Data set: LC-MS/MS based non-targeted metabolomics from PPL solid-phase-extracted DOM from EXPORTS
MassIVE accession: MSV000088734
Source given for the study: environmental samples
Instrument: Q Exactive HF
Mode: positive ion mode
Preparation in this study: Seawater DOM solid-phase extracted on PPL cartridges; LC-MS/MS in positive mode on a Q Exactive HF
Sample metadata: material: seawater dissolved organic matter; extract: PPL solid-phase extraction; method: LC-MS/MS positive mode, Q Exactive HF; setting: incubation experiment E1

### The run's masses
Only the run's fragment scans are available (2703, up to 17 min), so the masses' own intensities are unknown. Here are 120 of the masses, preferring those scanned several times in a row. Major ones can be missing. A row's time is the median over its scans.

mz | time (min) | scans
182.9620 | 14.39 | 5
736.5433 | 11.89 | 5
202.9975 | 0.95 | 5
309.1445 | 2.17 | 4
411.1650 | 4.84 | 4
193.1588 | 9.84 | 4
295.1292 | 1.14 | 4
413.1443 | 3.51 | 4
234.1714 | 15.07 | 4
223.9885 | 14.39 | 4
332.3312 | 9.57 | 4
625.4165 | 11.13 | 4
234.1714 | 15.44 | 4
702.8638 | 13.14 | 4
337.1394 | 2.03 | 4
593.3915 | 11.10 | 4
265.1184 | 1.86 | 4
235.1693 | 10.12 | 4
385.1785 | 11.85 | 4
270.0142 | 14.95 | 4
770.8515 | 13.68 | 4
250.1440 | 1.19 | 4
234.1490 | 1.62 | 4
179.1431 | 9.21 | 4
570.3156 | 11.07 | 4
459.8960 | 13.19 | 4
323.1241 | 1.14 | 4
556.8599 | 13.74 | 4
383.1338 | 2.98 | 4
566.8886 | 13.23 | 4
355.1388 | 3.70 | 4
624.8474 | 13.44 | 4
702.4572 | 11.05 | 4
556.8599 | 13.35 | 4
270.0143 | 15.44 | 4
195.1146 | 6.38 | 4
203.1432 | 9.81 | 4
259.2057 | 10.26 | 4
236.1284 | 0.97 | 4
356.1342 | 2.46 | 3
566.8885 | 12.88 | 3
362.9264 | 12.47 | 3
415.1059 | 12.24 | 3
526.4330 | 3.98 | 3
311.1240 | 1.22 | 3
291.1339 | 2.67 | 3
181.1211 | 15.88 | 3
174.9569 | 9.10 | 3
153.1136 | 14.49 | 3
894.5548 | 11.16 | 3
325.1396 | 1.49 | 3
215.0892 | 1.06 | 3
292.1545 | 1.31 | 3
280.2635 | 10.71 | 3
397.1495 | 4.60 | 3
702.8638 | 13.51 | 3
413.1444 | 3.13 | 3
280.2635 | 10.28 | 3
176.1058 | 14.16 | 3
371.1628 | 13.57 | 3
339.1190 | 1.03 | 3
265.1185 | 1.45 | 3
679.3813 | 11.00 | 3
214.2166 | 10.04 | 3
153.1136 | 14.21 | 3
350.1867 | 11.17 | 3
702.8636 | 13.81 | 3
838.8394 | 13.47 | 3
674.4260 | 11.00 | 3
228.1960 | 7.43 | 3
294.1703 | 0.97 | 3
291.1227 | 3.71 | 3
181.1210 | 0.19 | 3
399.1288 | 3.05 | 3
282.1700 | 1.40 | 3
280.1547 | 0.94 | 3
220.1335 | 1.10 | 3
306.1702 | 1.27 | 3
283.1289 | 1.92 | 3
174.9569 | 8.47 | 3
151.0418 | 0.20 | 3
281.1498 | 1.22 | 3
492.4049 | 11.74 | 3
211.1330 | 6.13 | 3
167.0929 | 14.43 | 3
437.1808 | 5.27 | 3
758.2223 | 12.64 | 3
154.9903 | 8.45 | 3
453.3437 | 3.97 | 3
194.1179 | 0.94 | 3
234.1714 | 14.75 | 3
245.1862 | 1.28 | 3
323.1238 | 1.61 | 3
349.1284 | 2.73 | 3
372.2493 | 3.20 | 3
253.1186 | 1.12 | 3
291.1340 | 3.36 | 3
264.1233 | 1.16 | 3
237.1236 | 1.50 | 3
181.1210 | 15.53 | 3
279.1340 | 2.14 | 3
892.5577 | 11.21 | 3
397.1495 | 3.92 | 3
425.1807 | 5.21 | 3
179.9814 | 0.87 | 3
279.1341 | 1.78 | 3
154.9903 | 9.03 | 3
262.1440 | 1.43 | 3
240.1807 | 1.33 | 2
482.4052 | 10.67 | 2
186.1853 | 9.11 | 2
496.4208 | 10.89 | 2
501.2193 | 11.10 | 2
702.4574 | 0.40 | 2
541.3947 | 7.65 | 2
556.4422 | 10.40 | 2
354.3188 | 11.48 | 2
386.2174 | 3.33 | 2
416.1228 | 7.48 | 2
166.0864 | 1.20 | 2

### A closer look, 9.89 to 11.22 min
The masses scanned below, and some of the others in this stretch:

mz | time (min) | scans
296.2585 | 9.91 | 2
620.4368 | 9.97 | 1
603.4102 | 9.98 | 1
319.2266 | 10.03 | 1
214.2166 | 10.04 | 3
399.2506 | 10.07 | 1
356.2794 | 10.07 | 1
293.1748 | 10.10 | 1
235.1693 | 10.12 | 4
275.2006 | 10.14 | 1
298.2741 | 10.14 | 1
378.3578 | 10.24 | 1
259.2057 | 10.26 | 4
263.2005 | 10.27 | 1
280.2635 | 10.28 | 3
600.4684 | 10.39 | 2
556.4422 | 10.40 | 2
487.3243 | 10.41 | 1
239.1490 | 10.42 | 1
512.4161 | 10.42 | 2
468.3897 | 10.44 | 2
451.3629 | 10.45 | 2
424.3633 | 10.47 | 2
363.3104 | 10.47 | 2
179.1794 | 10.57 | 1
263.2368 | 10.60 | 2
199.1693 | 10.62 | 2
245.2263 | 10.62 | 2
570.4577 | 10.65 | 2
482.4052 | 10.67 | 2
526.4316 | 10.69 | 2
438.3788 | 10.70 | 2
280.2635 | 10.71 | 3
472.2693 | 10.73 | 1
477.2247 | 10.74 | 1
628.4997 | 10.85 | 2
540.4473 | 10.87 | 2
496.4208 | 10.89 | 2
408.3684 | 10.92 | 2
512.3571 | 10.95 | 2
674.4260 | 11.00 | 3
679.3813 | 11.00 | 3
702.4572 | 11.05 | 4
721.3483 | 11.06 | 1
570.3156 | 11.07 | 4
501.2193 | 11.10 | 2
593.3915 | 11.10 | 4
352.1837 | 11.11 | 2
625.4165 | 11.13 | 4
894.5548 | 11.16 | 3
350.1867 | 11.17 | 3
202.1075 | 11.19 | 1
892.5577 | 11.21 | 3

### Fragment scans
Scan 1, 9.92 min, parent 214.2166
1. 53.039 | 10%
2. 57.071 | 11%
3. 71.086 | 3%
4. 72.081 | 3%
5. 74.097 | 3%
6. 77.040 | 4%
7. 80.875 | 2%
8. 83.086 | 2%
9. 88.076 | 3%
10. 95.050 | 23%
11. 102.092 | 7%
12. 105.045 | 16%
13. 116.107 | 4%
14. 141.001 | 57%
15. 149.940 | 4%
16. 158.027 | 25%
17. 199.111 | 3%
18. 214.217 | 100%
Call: C13H28NO+; most likely C13H27NO as [M+H]+. No structure assigned.

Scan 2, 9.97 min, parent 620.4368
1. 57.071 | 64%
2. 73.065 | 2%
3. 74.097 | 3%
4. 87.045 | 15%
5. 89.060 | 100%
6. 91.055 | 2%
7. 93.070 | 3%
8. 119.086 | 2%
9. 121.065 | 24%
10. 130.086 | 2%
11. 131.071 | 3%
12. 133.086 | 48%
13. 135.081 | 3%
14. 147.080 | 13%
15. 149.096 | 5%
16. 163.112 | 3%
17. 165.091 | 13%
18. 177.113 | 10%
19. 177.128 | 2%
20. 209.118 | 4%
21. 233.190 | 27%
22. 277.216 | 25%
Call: C32H62NO10+; most likely C32H58O10 as [M+NH4]+. No structure assigned.
Peak assignments: 277.216 = C18H29O2+ | 233.190 = C16H25O+ | 209.118 = C12H17O3+ | 177.113 = C8H17O4+ | 165.091 = C10H13O2+ | 149.096 = C10H13O+ | 147.080 = C10H11O+ | 133.086 = C6H13O3+ | 121.065 = C8H9O+ | 89.060 = C4H9O2+ | 87.045 = C4H7O2+ | 57.071 = C4H9+
Ranked candidates for C32H58O10 [M+NH4]+: 48% Igepal CA, CC(C)(C)CC(C)(C)c1ccc(OCCOCCOCCOCCOCCOCCOCCOCCOCCO)cc1 | 10% CCCCCCCCc1ccc(OCCOCCOCCOCCOCCOCCOCCOCCOCCO)cc1 | 42% something else

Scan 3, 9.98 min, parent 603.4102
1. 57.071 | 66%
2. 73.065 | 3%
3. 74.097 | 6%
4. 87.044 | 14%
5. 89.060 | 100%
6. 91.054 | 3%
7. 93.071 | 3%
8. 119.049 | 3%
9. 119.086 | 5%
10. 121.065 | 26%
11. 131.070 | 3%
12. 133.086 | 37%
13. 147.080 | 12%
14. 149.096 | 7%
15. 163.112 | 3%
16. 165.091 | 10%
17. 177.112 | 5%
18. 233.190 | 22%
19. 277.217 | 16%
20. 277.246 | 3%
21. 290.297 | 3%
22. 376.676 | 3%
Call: Elutes with scan 2, and the two masses fit one molecule, C32H58O10, as [M+NH4]+ there and [M+H]+ here. Tentatively Igepal CA, CC(C)(C)CC(C)(C)c1ccc(OCCOCCOCCOCCOCCOCCOCCOCCOCCO)cc1 (C32H58O10, [M+H]+).
Peak assignments: 277.217 = C18H29O2+ | 233.190 = C16H25O+ | 177.112 = C8H17O4+ | 165.091 = C10H13O2+ | 149.096 = C10H13O+ | 147.080 = C10H11O+ | 133.086 = C6H13O3+ | 121.065 = C8H9O+ | 119.086 = C9H11+ | 89.060 = C4H9O2+ | 87.044 = C4H7O2+ | 57.071 = C4H9+
Ranked candidates for C32H58O10 [M+H]+: 57% Igepal CA, CC(C)(C)CC(C)(C)c1ccc(OCCOCCOCCOCCOCCOCCOCCOCCOCCO)cc1 | 43% something else

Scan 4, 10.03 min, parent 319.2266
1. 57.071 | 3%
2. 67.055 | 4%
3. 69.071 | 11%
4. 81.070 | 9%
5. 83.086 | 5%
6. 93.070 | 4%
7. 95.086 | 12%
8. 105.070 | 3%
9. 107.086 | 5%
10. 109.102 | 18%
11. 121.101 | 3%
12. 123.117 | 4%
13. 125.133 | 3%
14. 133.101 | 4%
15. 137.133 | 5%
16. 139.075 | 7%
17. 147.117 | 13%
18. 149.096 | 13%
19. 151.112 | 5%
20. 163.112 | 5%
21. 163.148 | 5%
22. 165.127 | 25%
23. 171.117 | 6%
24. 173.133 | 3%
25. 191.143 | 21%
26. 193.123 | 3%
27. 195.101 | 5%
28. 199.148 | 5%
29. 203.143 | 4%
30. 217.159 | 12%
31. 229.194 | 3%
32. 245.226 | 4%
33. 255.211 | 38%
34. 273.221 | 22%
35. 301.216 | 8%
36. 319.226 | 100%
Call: C20H31O3+; most likely C20H30O3 as [M+H]+. No structure assigned. Class: Prenol lipids.
Peak assignments: 319.226 = C20H31O3+ precursor | 255.211 = C19H27+ | 217.159 = C15H21O+ | 203.143 = C14H19O+ | 199.148 = C15H19+ | 195.101 = C11H15O3+ | 193.123 = C12H17O2+ | 191.143 = C13H19O+ | 173.133 = C13H17+ | 171.117 = C13H15+ | 165.127 = C11H17O+ | 163.148 = C12H19+ | 163.112 = C11H15O+ | 151.112 = C10H15O+ | 149.096 = C10H13O+ | 147.117 = C11H15+ | 139.075 = C8H11O2+ | 137.133 = C10H17+ | 133.101 = C10H13+ | 125.133 = C9H17+ | 123.117 = C9H15+ | 121.101 = C9H13+ | 109.102 = C8H13+ | 107.086 = C8H11+ | 105.070 = C8H9+ | 95.086 = C7H11+ | 93.070 = C7H9+ | 83.086 = C6H11+ | 81.070 = C6H9+ | 69.071 = C5H9+ | 67.055 = C5H7+ | 57.071 = C4H9+

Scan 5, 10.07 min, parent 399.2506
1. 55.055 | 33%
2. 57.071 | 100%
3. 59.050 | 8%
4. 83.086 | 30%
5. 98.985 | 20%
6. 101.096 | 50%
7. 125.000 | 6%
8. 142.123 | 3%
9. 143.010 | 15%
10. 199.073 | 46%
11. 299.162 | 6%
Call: Level 2: Tri(butoxyethyl)phosphate | C18H39O7P | [M+H]+ | CCCCOCCOP(=O)(OCCOCCCC)OCCOCCCC.
Peak assignments: 199.073 = C6H16O5P+ | 143.010 = C2H8O5P+ | 125.000 = C2H6O4P+ | 101.096 = C6H13O+ | 98.985 = H4O4P+ | 83.086 = C6H11+ | 59.050 = C3H7O+ | 57.071 = C4H9+ | 55.055 = C4H7+

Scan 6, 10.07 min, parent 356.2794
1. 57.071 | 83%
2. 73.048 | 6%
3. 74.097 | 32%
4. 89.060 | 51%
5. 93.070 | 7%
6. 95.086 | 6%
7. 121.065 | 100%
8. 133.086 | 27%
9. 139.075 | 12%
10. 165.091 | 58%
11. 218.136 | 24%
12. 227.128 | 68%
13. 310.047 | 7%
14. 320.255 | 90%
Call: Composition C20H38NO4+; not identified further.
Peak assignments: 227.128 = C12H19O4+ | 165.091 = C10H13O2+ | 139.075 = C8H11O2+ | 121.065 = C8H9O+ | 95.086 = C7H11+ | 93.070 = C7H9+ | 57.071 = C4H9+

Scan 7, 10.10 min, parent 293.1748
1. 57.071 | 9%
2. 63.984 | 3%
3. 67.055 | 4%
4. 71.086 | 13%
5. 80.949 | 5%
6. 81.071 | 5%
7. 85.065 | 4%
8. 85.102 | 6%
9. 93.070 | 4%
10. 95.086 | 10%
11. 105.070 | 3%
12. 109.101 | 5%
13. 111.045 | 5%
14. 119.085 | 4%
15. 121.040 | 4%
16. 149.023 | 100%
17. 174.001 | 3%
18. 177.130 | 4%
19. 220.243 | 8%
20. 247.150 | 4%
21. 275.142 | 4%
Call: C17H25O4+; most likely C17H24O4 as [M+H]+. No structure assigned. Class: Benzene and substituted derivatives.
Peak assignments: 149.023 = C8H5O3+ | 111.045 = C6H7O2+ | 109.101 = C8H13+ | 95.086 = C7H11+ | 85.102 = C6H13+ | 85.065 = C5H9O+ | 81.071 = C6H9+ | 71.086 = C5H11+ | 57.071 = C4H9+

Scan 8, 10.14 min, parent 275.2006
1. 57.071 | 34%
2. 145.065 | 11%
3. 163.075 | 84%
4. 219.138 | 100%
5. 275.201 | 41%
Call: C18H27O2+; most likely C18H26O2 as [M+H]+. No structure assigned.
Peak assignments: 275.201 = C18H27O2+ precursor | 219.138 = C14H19O2+ | 163.075 = C10H11O2+ | 145.065 = C10H9O+ | 57.071 = C4H9+
Ranked candidates for C18H26O2 [M+H]+: 20% 4-(3,5-ditert-butyl-4-hydroxyphenyl)but-3-en-2-one, CC(=O)C=Cc1cc(C(C)(C)C)c(O)c(C(C)(C)C)c1 | 15% 3-(3,5-ditert-butyl-4-hydroxyphenyl)-2-methylprop-2-enal, CC(C=O)=Cc1cc(C(C)(C)C)c(O)c(C(C)(C)C)c1 | 65% something else

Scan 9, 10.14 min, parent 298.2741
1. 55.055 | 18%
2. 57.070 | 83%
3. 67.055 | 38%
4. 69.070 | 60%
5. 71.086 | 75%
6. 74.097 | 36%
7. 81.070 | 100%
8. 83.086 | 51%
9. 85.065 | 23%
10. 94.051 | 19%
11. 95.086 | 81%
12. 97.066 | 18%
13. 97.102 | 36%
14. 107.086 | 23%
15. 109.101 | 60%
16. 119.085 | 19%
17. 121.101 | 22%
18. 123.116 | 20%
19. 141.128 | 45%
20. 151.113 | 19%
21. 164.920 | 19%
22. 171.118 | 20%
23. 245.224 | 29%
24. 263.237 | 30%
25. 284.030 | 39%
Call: Composition C18H36NO2+; not identified further. Class: Fatty Acyls.
Peak assignments: 263.237 = C18H31O+ | 151.113 = C10H15O+ | 141.128 = C9H17O+ | 121.101 = C9H13+ | 119.085 = C9H11+ | 109.101 = C8H13+ | 107.086 = C8H11+ | 97.102 = C7H13+ | 97.066 = C6H9O+ | 95.086 = C7H11+ | 85.065 = C5H9O+ | 83.086 = C6H11+ | 81.070 = C6H9+ | 74.097 = C4H12N+ | 71.086 = C5H11+ | 69.070 = C5H9+ | 67.055 = C5H7+ | 57.070 = C4H9+ | 55.055 = C4H7+
Ranked candidates for C18H35NO2 [M+H]+: 31% 10-oxooctadecanamide, CCCCCCCCC(=O)CCCCCCCCC(N)=O | 69% something else

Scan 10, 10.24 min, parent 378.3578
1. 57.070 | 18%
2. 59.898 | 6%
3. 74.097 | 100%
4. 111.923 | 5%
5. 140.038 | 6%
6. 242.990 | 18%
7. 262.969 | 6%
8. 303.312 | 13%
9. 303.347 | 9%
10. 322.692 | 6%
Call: Small ions: 74.097 C4H12N+, 57.070 C4H9+. No formula scored well. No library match.

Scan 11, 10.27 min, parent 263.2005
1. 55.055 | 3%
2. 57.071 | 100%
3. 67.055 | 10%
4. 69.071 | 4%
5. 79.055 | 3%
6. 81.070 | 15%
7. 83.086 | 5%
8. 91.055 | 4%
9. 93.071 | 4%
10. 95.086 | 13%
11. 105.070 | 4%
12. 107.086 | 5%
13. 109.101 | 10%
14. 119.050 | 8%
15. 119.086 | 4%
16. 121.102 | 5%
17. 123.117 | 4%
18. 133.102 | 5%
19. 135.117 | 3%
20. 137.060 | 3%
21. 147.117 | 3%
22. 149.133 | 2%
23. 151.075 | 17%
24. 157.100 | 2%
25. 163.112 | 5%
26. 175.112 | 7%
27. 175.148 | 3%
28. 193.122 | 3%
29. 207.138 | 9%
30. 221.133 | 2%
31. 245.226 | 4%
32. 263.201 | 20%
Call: Composition C17H27O2+; not identified further.
Peak assignments: 263.201 = C17H27O2+ precursor | 175.112 = C12H15O+ | 163.112 = C11H15O+ | 151.075 = C9H11O2+ | 133.102 = C10H13+ | 123.117 = C9H15+ | 121.102 = C9H13+ | 119.050 = C8H7O+ | 109.101 = C8H13+ | 107.086 = C8H11+ | 95.086 = C7H11+ | 93.071 = C7H9+ | 83.086 = C6H11+ | 81.070 = C6H9+ | 67.055 = C5H7+ | 57.071 = C4H9+
Ranked candidates for C17H26O2 [M+H]+: 12% COC(C)=C1C=C(C(C)(C)C)C(=O)C(C(C)(C)C)=C1 | 8% COC=Cc1cc(C(C)(C)C)c(O)c(C(C)(C)C)c1 (in silico) | 80% something else

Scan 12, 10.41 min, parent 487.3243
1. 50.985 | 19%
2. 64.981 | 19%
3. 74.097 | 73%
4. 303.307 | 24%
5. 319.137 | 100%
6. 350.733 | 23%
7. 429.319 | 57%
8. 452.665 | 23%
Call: C24H48NaO8+; most likely C24H48O8 as [M+Na]+. No structure assigned.
Peak assignments: 429.319 = C22H46NaO6+ | 319.137 = C12H24NaO8+ | 50.985 = CNaO+
Ranked candidates for C24H48O8 [M+Na]+: 43% 3,6,9,12,15,18-Hexaoxatriacontanoic acid, CCCCCCCCCCCCOCCOCCOCCOCCOCCOCC(=O)O | 57% something else

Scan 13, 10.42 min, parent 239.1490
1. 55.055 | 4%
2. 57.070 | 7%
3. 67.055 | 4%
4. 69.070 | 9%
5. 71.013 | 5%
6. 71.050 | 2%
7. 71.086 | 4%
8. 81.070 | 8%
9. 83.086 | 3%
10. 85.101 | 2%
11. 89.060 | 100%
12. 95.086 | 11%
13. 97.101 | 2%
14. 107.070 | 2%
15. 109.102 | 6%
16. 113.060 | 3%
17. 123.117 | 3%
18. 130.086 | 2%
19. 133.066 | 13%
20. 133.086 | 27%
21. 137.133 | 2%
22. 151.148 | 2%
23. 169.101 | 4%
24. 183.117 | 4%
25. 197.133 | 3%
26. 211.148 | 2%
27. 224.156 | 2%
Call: Composition C10H23O6+; not identified further. May be an in-source fragment.
Peak assignments: 133.086 = C6H13O3+ | 109.102 = C8H13+ | 95.086 = C7H11+ | 89.060 = C4H9O2+ | 81.070 = C6H9+ | 71.013 = C3H3O2+ | 69.070 = C5H9+ | 57.070 = C4H9+

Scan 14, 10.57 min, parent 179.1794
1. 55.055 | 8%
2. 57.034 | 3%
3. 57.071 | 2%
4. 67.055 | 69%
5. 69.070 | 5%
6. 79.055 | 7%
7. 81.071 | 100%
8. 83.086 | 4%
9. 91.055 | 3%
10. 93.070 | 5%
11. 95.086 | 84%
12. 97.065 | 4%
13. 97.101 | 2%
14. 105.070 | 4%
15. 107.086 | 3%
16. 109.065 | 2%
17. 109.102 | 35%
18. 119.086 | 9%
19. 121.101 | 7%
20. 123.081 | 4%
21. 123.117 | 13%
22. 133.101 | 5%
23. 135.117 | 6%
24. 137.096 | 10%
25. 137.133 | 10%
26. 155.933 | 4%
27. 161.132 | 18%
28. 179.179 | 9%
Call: Composition C13H23+; not identified further.
Peak assignments: 179.179 = C13H23+ precursor | 137.133 = C10H17+ | 135.117 = C10H15+ | 123.117 = C9H15+ | 121.101 = C9H13+ | 109.102 = C8H13+ | 95.086 = C7H11+ | 93.070 = C7H9+ | 81.071 = C6H9+ | 79.055 = C6H7+ | 69.070 = C5H9+ | 67.055 = C5H7+ | 55.055 = C4H7+

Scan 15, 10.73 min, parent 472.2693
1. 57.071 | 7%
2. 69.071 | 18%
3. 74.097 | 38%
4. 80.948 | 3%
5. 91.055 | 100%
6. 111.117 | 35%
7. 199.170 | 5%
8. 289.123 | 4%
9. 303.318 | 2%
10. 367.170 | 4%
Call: Composition C27H38NO6+; not identified further. Class: Benzene and substituted derivatives.
Peak assignments: 199.170 = C12H23O2+ | 111.117 = C8H15+ | 91.055 = C7H7+ | 69.071 = C5H9+ | 57.071 = C4H9+

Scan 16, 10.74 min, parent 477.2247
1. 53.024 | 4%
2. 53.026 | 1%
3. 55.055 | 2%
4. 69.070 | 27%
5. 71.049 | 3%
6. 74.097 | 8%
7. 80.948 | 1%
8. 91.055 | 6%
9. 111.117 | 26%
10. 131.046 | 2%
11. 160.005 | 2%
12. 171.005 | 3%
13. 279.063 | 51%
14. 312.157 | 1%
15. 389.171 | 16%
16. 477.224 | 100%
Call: Tentatively CC(C)C(=O)OCC(C)(C)C(OC(=O)c1ccccc1C(=O)OCc1ccccc1)C(C)C or a related isomer (C27H34O6, [M+Na]+). Class: Benzene and substituted derivatives.
Peak assignments: 477.224 = C27H34NaO6+ precursor | 279.063 = C15H12NaO4+ | 131.046 = C7H8NaO+ | 111.117 = C8H15+ | 91.055 = C7H7+ | 71.049 = C4H7O+ | 69.070 = C5H9+ | 55.055 = C4H7+

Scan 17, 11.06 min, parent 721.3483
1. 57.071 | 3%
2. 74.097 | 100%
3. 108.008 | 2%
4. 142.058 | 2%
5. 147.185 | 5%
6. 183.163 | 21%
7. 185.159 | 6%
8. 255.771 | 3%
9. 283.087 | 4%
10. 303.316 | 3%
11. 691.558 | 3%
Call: Small ions: 74.097 C4H12N+. Candidate ion formulas, none certain: C43H49N2O8+, score 0.22. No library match.

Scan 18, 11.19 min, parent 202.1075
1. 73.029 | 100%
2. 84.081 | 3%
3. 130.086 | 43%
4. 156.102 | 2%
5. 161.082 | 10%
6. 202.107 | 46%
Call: Composition C9H16NO4+; not identified further.
Peak assignments: 202.107 = C9H16NO4+ precursor | 161.082 = C7H13O4+ | 130.086 = C6H12NO2+ | 73.029 = C3H5O2+

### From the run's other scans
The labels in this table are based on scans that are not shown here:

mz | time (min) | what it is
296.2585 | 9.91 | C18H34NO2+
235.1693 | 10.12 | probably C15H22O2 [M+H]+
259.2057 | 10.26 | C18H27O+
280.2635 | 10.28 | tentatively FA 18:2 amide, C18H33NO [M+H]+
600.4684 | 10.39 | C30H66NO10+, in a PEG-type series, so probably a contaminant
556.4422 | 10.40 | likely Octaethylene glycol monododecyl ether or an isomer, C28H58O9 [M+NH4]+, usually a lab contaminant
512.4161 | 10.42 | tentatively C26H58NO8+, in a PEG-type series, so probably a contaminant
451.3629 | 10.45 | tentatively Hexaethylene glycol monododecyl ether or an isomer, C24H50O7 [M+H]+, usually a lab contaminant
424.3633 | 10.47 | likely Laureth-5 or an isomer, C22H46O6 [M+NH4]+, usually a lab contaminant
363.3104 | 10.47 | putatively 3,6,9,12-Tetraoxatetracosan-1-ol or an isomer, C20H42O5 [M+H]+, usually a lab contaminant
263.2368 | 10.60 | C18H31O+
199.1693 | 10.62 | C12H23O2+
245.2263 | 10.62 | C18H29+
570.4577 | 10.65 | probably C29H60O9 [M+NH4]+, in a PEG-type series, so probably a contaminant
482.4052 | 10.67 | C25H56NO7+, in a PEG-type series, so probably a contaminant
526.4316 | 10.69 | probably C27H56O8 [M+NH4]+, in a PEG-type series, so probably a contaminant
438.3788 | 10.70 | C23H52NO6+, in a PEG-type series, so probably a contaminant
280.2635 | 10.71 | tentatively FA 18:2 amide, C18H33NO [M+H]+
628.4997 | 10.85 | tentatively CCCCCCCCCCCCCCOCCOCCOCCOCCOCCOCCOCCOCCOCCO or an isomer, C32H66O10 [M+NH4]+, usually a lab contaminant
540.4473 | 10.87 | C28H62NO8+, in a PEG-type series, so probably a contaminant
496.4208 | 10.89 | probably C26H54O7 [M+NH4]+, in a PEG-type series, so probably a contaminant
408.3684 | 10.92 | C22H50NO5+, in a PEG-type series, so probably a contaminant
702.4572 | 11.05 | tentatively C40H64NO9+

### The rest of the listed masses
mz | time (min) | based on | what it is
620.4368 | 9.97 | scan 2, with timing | probably [M+NH4]+ of the molecule that gives 603.4102 (tentatively Igepal CA), usually a lab contaminant
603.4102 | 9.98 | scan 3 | tentatively Igepal CA, C32H58O10 [M+H]+, usually a lab contaminant
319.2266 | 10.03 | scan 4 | probably C20H30O3 [M+H]+
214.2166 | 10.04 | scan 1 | probably C13H27NO [M+H]+
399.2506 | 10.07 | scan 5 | putatively Tri(butoxyethyl)phosphate, C18H39O7P [M+H]+, usually a lab contaminant
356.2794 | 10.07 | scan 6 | C20H38NO4+
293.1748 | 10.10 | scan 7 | probably C17H24O4 [M+H]+
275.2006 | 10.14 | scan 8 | probably C18H26O2 [M+H]+
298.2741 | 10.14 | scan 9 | C18H36NO2+
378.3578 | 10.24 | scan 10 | not assigned
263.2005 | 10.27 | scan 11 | C17H27O2+
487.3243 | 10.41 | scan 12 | probably C24H48O8 [M+Na]+
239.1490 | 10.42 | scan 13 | C10H23O6+
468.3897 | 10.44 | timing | probably [M+NH4]+ of the molecule that gives 451.3629 (tentatively Hexaethylene glycol monododecyl ether or an isomer), usually a lab contaminant
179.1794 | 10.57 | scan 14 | C13H23+
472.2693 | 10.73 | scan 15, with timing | probably [M+NH4]+ of the molecule that gives 477.2247 (C27H34O6), usually a lab contaminant
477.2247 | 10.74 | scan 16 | tentatively CC(C)C(=O)OCC(C)(C)C(OC(=O)c1ccccc1C(=O)OCc1ccccc1)C(C)C or an isomer, C27H34O6 [M+Na]+, usually a lab contaminant
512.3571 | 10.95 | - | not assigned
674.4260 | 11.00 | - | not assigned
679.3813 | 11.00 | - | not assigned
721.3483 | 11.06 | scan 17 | not assigned
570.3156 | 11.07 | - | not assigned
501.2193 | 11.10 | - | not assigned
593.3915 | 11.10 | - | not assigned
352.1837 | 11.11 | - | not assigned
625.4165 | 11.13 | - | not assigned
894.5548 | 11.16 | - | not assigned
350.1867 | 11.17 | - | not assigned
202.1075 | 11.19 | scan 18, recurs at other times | C9H16NO4+ (perhaps background, or a peak's tail)
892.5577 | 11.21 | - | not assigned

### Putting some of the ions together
- At 9.98 min, 2 masses probably come from one molecule, tentatively Igepal CA (C32H58O10), usually a lab contaminant: 603.4102 [M+H]+ and 620.4368 [M+NH4]+.
- At 10.45 min, 2 masses probably come from one molecule, tentatively Hexaethylene glycol monododecyl ether or an isomer (C24H50O7), usually a lab contaminant: 451.3629 [M+H]+ and 468.3897 [M+NH4]+.
- At 10.74 min, 2 masses probably come from one molecule, tentatively CC(C)C(=O)OCC(C)(C)C(OC(=O)c1ccccc1C(=O)OCc1ccccc1)C(C)C or an isomer (C27H34O6), usually a lab contaminant: 477.2247 [M+Na]+ and 472.2693 [M+NH4]+.